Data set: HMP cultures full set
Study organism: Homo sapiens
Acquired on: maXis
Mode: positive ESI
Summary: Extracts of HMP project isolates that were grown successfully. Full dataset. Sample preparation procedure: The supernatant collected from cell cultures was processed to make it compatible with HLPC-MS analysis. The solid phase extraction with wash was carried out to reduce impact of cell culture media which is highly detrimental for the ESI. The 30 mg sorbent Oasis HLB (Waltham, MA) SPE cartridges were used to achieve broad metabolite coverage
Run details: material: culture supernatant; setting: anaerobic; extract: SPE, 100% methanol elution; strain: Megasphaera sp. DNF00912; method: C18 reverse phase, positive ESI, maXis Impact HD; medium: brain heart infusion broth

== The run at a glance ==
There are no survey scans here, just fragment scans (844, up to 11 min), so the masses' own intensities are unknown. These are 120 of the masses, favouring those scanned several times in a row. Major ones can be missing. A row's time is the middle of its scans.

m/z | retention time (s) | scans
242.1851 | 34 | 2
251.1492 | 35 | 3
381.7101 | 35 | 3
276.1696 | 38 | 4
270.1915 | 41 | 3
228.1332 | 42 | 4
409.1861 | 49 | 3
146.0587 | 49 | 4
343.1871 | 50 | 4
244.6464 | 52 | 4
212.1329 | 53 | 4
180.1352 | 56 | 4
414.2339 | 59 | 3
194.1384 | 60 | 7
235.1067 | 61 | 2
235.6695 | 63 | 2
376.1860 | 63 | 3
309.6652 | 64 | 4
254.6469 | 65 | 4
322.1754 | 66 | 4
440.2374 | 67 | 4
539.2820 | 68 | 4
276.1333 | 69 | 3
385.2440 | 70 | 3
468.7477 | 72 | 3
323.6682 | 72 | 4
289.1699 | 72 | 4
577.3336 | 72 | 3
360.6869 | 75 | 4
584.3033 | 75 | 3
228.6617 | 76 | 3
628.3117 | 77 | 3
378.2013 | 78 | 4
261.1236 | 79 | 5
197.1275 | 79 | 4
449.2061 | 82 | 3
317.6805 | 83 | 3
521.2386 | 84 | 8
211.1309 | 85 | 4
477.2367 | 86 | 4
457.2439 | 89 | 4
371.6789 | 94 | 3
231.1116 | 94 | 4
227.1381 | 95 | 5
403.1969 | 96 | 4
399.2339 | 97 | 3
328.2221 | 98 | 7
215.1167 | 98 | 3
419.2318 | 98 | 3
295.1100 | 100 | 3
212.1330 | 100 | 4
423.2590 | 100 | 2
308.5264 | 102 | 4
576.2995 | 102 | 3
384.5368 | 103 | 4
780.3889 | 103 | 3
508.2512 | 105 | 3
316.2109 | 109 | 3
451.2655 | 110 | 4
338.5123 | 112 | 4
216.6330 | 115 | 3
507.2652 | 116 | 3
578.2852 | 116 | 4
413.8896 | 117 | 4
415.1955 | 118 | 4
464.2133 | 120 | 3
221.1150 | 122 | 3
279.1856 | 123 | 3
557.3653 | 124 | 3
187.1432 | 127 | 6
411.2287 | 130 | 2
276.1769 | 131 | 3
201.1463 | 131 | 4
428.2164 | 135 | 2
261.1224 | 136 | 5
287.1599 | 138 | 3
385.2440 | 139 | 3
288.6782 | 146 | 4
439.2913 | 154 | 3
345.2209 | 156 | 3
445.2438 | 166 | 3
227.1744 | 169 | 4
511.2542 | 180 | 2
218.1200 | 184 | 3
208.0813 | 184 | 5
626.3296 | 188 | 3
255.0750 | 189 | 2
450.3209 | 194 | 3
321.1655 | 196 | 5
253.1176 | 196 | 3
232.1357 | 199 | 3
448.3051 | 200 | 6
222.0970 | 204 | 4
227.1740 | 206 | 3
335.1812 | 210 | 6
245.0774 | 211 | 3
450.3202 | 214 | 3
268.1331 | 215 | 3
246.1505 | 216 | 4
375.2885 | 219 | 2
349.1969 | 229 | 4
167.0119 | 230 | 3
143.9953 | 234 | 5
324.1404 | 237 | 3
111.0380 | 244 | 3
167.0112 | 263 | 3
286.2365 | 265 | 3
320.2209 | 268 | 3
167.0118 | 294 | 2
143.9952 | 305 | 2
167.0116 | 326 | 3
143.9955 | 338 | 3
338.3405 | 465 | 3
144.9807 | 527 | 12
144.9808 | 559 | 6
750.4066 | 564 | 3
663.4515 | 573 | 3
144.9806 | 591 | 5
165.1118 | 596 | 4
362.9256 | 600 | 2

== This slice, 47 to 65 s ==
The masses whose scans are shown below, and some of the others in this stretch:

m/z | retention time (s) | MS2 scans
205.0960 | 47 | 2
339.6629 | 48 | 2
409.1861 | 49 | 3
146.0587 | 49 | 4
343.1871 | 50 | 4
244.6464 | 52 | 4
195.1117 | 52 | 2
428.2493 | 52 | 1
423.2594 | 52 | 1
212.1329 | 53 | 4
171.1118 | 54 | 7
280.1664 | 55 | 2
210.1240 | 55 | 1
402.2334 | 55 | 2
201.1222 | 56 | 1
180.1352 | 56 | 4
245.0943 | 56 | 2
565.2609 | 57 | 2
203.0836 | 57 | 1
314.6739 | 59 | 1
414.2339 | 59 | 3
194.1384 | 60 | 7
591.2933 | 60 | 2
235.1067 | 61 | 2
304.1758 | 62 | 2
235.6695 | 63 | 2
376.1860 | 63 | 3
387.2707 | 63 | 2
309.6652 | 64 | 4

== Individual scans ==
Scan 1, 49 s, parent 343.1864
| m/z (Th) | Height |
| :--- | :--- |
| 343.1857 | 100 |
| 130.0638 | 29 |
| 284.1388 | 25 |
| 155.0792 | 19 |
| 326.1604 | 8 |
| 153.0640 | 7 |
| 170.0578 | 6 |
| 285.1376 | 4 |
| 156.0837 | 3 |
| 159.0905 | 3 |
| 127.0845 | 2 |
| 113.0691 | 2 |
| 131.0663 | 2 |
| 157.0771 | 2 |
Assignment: Tentatively NC(N)=NCCCC1NC(=O)C(Cc2c[nH]c3ccccc23)NC1=O or a related isomer (C17H22N6O2, [M+H]+). Class: Indoles and derivatives.
Assigned peaks:
  130.0638 = C9H8N+
  153.0640 = C5H7N5O+•
  155.0792 = C5H9N5O+•
  159.0905 = C10H11N2+
  170.0578 = C9H6N4+•
  284.1388 = C16H18N3O2+ (CH5N3 lost)
  326.1604 = C17H20N5O2+ (NH3 lost)
  343.1857 = C17H23N6O2+ (precursor)

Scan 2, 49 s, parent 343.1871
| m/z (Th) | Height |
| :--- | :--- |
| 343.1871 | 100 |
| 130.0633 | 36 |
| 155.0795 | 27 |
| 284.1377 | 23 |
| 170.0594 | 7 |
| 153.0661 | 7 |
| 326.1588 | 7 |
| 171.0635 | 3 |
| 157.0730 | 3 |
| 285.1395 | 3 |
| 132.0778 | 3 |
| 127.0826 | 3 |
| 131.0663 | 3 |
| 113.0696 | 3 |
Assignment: Ion formula C17H23N6O2+; adduct and structure open. Class: Indoles and derivatives.
Assigned peaks:
  153.0661 = C7H9N2O2+
  155.0795 = C5H9N5O+•
  170.0594 = C11H8NO+
  284.1377 = C16H18N3O2+ (CH5N3 lost)
  326.1588 = C17H20N5O2+ (NH3 lost)
  343.1871 = C17H23N6O2+ (precursor)

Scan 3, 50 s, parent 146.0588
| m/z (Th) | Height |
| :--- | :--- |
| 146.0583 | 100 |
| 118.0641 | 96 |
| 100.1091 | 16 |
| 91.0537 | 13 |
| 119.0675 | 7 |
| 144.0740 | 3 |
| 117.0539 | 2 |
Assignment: Tentative composition C9H8NO+. A better scan would help confirm this.
Assigned peaks:
  91.0537 = C7H7+ (C2HNO lost)
  118.0641 = C8H8N+ (CO lost)
  146.0583 = C9H8NO+ (precursor)

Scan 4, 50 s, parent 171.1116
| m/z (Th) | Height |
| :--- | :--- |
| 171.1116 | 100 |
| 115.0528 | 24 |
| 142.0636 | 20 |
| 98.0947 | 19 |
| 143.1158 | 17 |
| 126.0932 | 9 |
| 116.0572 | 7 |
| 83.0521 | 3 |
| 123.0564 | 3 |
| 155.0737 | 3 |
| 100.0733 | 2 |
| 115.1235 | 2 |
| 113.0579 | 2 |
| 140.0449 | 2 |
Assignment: Ion formula C8H15N2O2+; adduct and structure open. A better scan would help confirm this.

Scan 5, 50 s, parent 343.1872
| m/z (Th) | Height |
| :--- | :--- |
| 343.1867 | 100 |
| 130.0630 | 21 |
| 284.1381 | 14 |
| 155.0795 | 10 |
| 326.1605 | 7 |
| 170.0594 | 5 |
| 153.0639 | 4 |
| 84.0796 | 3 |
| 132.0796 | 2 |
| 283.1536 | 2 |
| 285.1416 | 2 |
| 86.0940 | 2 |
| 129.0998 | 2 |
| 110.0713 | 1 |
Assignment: Ion formula C17H23N6O2+; adduct and structure open. Class: Indoles and derivatives.
Assigned peaks:
  84.0796 = C5H10N+
  110.0713 = C5H8N3+
  132.0796 = C9H10N+
  153.0639 = C5H7N5O+•
  155.0795 = C5H9N5O+•
  170.0594 = C11H8NO+
  283.1536 = C16H19N4O+ (CH4N2O lost)
  284.1381 = C16H18N3O2+ (CH5N3 lost)
  326.1605 = C17H20N5O2+ (NH3 lost)
  343.1867 = C17H23N6O2+ (precursor)

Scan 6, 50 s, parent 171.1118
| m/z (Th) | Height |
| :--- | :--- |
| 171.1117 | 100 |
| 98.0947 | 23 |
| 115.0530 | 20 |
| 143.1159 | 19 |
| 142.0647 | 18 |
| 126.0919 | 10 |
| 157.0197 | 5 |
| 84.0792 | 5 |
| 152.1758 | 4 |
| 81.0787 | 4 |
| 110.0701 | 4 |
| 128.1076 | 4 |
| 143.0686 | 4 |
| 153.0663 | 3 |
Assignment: Ion formula C8H15N2O2+; adduct and structure open. A better scan would help confirm this.

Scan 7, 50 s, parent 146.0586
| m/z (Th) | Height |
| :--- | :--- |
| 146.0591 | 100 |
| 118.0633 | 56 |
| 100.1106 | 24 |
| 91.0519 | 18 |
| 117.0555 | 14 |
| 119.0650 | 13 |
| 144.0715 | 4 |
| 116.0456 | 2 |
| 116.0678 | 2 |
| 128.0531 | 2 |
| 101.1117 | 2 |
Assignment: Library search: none. No formula scored well. Mass differences fit CO to 118.0633.

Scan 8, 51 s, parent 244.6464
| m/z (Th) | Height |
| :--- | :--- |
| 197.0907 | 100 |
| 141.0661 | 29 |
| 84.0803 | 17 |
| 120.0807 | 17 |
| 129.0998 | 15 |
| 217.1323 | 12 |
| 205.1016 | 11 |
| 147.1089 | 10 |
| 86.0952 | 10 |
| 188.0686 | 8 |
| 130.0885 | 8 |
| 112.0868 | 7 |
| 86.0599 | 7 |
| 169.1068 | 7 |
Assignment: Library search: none. No formula scored well.

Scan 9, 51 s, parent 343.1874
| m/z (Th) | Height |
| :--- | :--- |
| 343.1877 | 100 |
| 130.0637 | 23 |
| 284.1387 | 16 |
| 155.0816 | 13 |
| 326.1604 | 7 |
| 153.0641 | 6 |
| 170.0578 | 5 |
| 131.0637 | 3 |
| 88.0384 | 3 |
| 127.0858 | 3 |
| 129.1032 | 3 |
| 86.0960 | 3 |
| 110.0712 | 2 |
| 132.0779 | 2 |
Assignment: Tentatively NC(N)=NCCCC1NC(=O)C(Cc2c[nH]c3ccccc23)NC1=O or a related isomer (C17H22N6O2, [M+H]+). Class: Indoles and derivatives.
Assigned peaks:
  86.0960 = C5H12N+
  88.0384 = C3H6NO2+
  110.0712 = C5H8N3+
  127.0858 = C6H11N2O+
  130.0637 = C9H8N+
  153.0641 = C5H7N5O+•
  155.0816 = C7H11N2O2+
  170.0578 = C9H6N4+•
  284.1387 = C16H18N3O2+ (CH5N3 lost)
  326.1604 = C17H20N5O2+ (NH3 lost)
  343.1877 = C17H23N6O2+ (precursor)

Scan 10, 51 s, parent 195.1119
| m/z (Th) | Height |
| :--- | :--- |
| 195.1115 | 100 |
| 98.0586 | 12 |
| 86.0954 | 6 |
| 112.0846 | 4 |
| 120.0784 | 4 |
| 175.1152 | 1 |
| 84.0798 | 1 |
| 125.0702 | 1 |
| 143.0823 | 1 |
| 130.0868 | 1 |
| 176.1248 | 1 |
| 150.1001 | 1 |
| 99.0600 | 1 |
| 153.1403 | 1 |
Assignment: Tentative composition C10H15N2O2+.
Assigned peaks:
  84.0798 = C5H10N+
  86.0954 = C5H12N+
  98.0586 = C5H8NO+ (C5H7NO lost)
  125.0702 = C6H9N2O+ (C4H6O lost)
  130.0868 = C6H12NO2+ (C4H3N lost)
  143.0823 = C6H11N2O2+ (C4H4 lost)
  195.1115 = C10H15N2O2+ (precursor)

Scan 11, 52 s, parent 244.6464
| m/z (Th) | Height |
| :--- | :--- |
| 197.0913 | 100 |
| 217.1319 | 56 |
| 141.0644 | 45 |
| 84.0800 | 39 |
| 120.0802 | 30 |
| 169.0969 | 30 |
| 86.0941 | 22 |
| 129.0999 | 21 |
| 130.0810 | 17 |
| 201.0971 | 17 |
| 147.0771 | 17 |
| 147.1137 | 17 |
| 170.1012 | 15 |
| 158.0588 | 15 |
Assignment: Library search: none. No formula scored well.

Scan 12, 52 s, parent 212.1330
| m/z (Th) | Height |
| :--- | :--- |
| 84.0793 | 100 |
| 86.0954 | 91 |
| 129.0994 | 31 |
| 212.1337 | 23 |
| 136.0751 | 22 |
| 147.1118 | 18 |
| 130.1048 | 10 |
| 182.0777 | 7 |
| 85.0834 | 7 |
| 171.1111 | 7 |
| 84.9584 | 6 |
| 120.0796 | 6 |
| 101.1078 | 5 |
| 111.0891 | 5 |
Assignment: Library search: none. No formula scored well.

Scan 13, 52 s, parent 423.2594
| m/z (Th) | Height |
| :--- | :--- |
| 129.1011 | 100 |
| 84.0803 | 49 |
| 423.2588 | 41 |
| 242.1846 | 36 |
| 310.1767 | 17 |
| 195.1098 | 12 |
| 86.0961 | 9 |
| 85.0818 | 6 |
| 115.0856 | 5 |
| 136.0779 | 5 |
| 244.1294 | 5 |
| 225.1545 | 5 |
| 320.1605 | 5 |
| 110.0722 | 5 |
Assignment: Ion C21H35N4O5+, likely [M+H]+ of C21H34N4O5; structure open.
Assigned peaks:
  84.0803 = C5H10N+
  86.0961 = C5H12N+
  115.0856 = C5H11N2O+
  129.1011 = C6H13N2O+
  225.1545 = C7H21N4O4+
  242.1846 = C12H24N3O2+
  244.1294 = C10H18N3O4+
  320.1605 = C16H22N3O4+
  423.2588 = C21H35N4O5+ (precursor)
Ranked candidates for C21H34N4O5 [M+H]+:
  Leu-Lys-Tyr, CC(C)CC(N)C(=O)NC(CCCCN)C(=O)NC(Cc1ccc(O)cc1)C(=O)O, p=15%
  Lys-Leu-Tyr, CC(C)CC(NC(=O)C(N)CCCCN)C(=O)NC(Cc1ccc(O)cc1)C(=O)O, p=11%
  Lys-Ile-Tyr, CCC(C)C(NC(=O)C(N)CCCCN)C(=O)NC(Cc1ccc(O)cc1)C(=O)O, p=8%
  Ile-Lys-Tyr, CCC(C)C(N)C(=O)NC(CCCCN)C(=O)NC(Cc1ccc(O)cc1)C(=O)O, p=7%
  something else, p=59%

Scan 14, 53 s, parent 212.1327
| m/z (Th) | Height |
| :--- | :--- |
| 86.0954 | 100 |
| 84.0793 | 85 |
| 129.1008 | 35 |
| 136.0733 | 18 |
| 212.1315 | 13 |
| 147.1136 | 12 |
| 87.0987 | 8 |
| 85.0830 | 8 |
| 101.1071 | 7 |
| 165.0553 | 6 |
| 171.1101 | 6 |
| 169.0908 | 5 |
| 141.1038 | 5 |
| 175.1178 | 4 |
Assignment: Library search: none. No formula scored well.

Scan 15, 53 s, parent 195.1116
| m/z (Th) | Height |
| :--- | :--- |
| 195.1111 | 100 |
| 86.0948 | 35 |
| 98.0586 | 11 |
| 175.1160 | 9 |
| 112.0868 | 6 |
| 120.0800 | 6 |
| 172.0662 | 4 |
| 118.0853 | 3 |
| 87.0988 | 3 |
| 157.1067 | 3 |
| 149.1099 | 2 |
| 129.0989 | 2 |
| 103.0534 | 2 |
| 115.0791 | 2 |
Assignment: Ion formula C10H15N2O2+; adduct and structure open. A better scan would help confirm this.

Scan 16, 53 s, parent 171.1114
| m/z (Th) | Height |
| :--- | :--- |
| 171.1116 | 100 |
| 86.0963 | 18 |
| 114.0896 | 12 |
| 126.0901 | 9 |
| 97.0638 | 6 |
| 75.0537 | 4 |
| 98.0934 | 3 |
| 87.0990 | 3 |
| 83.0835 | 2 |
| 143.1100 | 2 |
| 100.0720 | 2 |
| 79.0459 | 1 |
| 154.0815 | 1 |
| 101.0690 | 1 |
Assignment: Ion C8H15N2O2+, likely [M+H]+ of C8H14N2O2; structure open. Class: Carboxylic acids and derivatives. A better scan would help confirm this.
Assigned peaks:
  86.0963 = C5H12N+ (C3H3NO2 lost)
  97.0638 = C6H9O+ (C2H6N2O lost)
  126.0901 = C7H12NO+ (CH3NO lost)
  171.1116 = C8H15N2O2+ (precursor)
Ranked candidates for C8H14N2O2 [M+H]+:
  CCC(C)C1NC(=O)CNC1=O, p=16%
  3-(2-methylpropyl)piperazine-2,5-dione, CC(C)CC1NC(=O)CNC1=O, p=7%
  3,3-diethylpiperazine-2,5-dione, CCC1(CC)NC(=O)CNC1=O, p=4%
  something else, p=73%

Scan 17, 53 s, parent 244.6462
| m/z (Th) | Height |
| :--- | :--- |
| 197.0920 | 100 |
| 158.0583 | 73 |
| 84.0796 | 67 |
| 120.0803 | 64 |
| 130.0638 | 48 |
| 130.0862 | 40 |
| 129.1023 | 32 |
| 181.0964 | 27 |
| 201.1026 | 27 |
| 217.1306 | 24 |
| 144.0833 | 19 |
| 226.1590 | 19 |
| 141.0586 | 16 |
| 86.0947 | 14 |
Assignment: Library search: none. No formula scored well.

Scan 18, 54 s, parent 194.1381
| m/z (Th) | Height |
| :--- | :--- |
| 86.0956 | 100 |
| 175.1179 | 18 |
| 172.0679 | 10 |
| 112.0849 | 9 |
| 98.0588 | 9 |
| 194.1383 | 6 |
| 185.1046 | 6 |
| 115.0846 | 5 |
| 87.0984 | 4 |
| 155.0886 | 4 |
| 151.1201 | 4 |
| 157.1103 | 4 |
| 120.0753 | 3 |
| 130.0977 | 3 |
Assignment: Ion C8H20NO4+, likely [M+H]+ of C8H19NO4; structure open. A better scan would help confirm this.
Assigned peaks:
  86.0956 = C5H12N+
  98.0588 = C5H8NO+
  194.1383 = C8H20NO4+ (precursor)

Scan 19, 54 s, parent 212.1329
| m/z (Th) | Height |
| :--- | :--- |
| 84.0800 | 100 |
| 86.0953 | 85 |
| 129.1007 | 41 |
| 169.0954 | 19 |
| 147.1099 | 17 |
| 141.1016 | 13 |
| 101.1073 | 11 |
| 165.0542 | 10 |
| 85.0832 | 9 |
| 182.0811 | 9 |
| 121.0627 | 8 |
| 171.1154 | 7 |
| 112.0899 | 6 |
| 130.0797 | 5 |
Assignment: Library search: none. No formula scored well.

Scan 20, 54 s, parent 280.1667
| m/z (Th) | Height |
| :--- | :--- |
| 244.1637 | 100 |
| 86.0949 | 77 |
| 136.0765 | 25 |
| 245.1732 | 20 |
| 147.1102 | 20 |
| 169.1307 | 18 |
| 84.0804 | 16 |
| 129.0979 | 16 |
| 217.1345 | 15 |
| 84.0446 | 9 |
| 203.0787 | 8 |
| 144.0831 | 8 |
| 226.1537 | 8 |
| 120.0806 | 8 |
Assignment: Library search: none. No formula scored well. Small ions: 136.0765 C8H10NO+, 84.0804 C5H10N+, 84.0446 C4H6NO+. Possible markers: 136.0765 (tyrosine immonium), 84.0804 (lysine or pipecolate immonium).

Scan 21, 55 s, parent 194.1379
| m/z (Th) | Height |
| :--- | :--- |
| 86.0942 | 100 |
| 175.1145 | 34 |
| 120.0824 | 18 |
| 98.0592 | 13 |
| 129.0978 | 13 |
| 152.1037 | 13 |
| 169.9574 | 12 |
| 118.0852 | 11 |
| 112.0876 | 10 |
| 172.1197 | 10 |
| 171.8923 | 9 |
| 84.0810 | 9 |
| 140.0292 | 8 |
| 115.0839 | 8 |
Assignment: Tentative composition C8H20NO4+. A better scan would help confirm this. Some main peaks are unassigned, so the spectrum may be mixed.

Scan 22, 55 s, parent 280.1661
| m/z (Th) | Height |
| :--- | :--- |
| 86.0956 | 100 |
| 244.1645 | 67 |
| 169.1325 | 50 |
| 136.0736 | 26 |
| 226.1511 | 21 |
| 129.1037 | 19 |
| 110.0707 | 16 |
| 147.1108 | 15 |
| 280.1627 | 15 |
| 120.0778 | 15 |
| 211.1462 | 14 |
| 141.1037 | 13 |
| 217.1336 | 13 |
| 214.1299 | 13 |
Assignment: Tentative composition C14H22N3O3+. Class: Carboxylic acids and derivatives. A better scan would help confirm this.
Assigned peaks:
  86.0956 = C5H12N+
  110.0707 = C5H8N3+
  169.1325 = C9H17N2O+
  217.1336 = C13H17N2O+ (CH5NO2 lost)
  280.1627 = C14H22N3O3+ (precursor)

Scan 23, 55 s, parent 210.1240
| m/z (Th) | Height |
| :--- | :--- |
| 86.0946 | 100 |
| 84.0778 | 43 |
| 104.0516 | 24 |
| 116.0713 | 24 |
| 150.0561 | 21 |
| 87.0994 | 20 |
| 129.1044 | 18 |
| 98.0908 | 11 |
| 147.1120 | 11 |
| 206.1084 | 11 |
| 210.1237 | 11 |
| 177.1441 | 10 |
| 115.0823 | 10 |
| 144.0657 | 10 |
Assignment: Ion formula C10H16N3O2+; adduct and structure open. Another ion of the same compound would help confirm this. Some main peaks are unassigned, so the spectrum may be mixed.

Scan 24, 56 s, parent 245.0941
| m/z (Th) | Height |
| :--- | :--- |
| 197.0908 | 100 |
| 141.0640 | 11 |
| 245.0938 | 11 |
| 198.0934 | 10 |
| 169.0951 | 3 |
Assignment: Tentatively CSCCC1NC(=O)C2CC(O)CN2C1=O or a related isomer (C10H16N2O3S, [M+H]+). Class: Carboxylic acids and derivatives.
Assigned peaks:
  197.0908 = C9H13N2O3+ (CH4S lost)
  245.0938 = C10H17N2O3S+ (precursor)

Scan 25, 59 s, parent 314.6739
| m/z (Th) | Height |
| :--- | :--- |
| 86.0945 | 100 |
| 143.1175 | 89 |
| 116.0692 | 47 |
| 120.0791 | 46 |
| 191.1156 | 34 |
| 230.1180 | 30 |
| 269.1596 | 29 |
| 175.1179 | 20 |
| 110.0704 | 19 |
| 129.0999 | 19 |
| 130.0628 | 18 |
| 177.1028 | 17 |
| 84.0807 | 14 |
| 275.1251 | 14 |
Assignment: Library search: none. No formula scored well. Small ions: 84.0807 C5H10N+.

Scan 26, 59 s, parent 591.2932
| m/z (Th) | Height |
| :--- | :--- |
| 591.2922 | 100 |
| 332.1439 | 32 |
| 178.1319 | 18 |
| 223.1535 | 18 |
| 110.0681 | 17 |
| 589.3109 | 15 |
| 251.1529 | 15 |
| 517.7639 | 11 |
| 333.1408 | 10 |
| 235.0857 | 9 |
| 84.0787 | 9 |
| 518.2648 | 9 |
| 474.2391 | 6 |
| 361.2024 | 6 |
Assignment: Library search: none. No formula scored well.

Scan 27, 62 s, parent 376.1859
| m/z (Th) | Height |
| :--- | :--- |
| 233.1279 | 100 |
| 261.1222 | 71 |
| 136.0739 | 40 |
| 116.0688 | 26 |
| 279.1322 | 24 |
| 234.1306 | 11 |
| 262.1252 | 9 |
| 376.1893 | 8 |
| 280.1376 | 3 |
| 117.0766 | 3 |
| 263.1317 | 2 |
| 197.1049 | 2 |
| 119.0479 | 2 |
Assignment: [M+H]+ of C19H25N3O5; probably Pro-Tyr-Pro, O=C(NC(Cc1ccc(O)cc1)C(=O)N1CCCC1C(=O)O)C1CCCN1 or a near isomer.
Assigned peaks:
  233.1279 = C13H17N2O2+
  261.1222 = C14H17N2O3+
  279.1322 = C14H19N2O4+ (C5H7NO lost)
  376.1893 = C19H26N3O5+ (precursor)

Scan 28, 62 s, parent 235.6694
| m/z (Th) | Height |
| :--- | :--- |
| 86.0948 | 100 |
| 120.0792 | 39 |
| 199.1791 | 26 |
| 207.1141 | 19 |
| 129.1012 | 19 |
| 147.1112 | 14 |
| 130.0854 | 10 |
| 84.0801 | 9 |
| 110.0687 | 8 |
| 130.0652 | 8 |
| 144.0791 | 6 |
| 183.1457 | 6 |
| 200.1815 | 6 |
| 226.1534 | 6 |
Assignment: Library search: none. No formula scored well.

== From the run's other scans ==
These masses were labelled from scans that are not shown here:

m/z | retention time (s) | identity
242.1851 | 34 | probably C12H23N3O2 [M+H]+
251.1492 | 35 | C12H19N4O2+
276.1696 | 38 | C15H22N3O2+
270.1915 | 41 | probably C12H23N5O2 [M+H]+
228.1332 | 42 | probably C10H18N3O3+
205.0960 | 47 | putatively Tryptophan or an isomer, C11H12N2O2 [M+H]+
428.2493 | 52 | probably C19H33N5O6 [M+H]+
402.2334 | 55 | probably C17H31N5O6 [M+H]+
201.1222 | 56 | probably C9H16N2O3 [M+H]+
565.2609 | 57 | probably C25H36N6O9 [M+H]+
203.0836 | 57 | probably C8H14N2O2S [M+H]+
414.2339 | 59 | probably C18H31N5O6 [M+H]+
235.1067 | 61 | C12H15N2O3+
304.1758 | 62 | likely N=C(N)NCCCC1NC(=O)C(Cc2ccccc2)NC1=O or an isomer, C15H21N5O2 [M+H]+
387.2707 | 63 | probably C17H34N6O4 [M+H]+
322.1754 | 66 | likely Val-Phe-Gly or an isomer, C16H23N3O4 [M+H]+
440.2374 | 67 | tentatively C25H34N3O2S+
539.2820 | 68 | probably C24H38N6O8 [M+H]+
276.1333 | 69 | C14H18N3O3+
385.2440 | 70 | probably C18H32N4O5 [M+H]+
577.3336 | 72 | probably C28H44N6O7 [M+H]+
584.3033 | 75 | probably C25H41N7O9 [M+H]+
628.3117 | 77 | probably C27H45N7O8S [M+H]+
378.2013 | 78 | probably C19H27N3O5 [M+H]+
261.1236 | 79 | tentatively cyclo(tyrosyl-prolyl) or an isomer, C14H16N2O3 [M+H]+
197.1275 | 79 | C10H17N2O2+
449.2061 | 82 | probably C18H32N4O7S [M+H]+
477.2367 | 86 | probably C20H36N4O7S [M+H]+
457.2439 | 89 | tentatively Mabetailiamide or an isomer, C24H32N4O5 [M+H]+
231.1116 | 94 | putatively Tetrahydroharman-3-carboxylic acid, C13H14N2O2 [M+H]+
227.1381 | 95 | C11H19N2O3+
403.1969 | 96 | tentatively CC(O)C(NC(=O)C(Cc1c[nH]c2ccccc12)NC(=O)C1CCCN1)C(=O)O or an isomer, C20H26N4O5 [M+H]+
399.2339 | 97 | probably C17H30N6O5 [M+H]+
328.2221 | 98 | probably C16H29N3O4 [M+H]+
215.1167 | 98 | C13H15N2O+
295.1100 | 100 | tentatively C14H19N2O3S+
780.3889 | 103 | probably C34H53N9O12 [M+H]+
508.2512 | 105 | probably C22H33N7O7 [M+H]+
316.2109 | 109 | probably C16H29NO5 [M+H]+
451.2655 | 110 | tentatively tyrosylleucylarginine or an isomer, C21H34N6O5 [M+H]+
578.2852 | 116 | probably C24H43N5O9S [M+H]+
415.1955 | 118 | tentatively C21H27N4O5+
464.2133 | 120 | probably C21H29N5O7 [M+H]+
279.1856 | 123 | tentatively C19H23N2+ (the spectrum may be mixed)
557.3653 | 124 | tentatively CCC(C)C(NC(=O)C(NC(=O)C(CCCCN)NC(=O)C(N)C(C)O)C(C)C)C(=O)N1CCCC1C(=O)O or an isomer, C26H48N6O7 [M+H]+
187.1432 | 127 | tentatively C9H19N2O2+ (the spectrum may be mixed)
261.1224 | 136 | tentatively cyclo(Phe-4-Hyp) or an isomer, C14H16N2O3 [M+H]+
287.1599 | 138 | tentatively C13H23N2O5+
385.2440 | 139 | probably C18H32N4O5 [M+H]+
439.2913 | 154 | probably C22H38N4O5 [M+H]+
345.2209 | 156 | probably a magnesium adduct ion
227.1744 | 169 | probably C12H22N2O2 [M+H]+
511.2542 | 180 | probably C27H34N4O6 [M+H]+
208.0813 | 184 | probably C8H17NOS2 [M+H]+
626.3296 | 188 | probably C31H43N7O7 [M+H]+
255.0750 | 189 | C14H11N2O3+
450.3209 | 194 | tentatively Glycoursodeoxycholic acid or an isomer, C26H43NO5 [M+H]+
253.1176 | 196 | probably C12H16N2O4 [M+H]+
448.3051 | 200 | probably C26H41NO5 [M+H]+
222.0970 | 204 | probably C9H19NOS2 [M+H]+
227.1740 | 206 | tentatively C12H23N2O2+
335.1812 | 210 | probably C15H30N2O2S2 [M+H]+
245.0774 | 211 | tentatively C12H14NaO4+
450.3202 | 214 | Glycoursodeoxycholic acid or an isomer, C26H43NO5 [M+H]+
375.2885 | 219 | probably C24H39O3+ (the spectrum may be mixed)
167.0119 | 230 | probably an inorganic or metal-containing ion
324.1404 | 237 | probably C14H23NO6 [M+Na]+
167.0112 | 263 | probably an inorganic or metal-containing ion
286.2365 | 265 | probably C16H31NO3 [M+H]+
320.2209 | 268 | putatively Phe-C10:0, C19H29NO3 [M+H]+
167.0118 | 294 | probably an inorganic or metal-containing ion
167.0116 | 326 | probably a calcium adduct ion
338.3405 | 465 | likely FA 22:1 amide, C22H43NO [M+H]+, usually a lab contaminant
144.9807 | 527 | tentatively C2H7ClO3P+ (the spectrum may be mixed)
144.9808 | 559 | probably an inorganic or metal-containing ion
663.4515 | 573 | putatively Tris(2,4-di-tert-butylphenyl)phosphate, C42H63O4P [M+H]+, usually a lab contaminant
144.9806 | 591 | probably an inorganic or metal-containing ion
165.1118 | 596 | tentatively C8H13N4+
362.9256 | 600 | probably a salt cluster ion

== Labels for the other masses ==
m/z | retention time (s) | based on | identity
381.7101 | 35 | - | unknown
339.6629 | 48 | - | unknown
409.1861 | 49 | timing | probably [2M+H]+ of the molecule that gives 205.0960 (putatively Tryptophan or an isomer)
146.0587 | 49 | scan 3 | tentatively C9H8NO+
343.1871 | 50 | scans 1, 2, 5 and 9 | tentatively NC(N)=NCCCC1NC(=O)C(Cc2c[nH]c3ccccc23)NC1=O or an isomer, C17H22N6O2 [M+H]+
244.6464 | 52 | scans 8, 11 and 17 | unknown
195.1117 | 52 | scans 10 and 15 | tentatively C10H15N2O2+
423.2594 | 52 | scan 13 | probably C21H34N4O5 [M+H]+
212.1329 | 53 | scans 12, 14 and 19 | unknown
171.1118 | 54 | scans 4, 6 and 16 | probably C8H14N2O2 [M+H]+
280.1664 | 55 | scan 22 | tentatively C14H22N3O3+
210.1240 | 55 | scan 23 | probably C10H16N3O2+ (the spectrum may be mixed)
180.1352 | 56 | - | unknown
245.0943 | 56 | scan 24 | tentatively CSCCC1NC(=O)C2CC(O)CN2C1=O or an isomer, C10H16N2O3S [M+H]+
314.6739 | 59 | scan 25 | unknown
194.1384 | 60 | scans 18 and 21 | probably C8H19NO4 [M+H]+
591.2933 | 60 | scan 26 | unknown
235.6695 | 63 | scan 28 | unknown
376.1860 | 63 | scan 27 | likely Pro-Tyr-Pro or an isomer, C19H25N3O5 [M+H]+
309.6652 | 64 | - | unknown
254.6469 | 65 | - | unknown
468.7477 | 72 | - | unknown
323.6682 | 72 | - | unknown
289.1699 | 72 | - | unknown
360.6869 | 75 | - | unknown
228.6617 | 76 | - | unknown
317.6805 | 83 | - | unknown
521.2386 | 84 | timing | probably [2M+H]+ of the molecule that gives 261.1236 (tentatively cyclo(tyrosyl-prolyl) or an isomer)
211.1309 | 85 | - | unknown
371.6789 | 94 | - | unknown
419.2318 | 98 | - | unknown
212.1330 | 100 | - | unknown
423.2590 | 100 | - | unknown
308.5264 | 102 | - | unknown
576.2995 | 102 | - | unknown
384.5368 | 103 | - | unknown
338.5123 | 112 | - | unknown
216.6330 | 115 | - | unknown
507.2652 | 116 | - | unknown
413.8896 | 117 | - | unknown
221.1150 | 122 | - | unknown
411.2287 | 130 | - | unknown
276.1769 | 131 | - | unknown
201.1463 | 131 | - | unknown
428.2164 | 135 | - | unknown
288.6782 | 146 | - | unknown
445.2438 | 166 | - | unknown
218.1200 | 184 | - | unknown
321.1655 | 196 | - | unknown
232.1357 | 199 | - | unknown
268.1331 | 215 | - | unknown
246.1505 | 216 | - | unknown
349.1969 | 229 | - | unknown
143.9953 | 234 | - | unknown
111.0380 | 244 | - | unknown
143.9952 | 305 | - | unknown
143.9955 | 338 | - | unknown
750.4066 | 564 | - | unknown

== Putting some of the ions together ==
- At 47 s, 2 masses probably come from one molecule, putatively Tryptophan or an isomer (C11H12N2O2): 205.0960 [M+H]+ and 409.1861 [2M+H]+.
- At 79 s, 2 masses probably come from one molecule, tentatively cyclo(tyrosyl-prolyl) or an isomer (C14H16N2O3): 261.1236 [M+H]+ and 521.2386 [2M+H]+.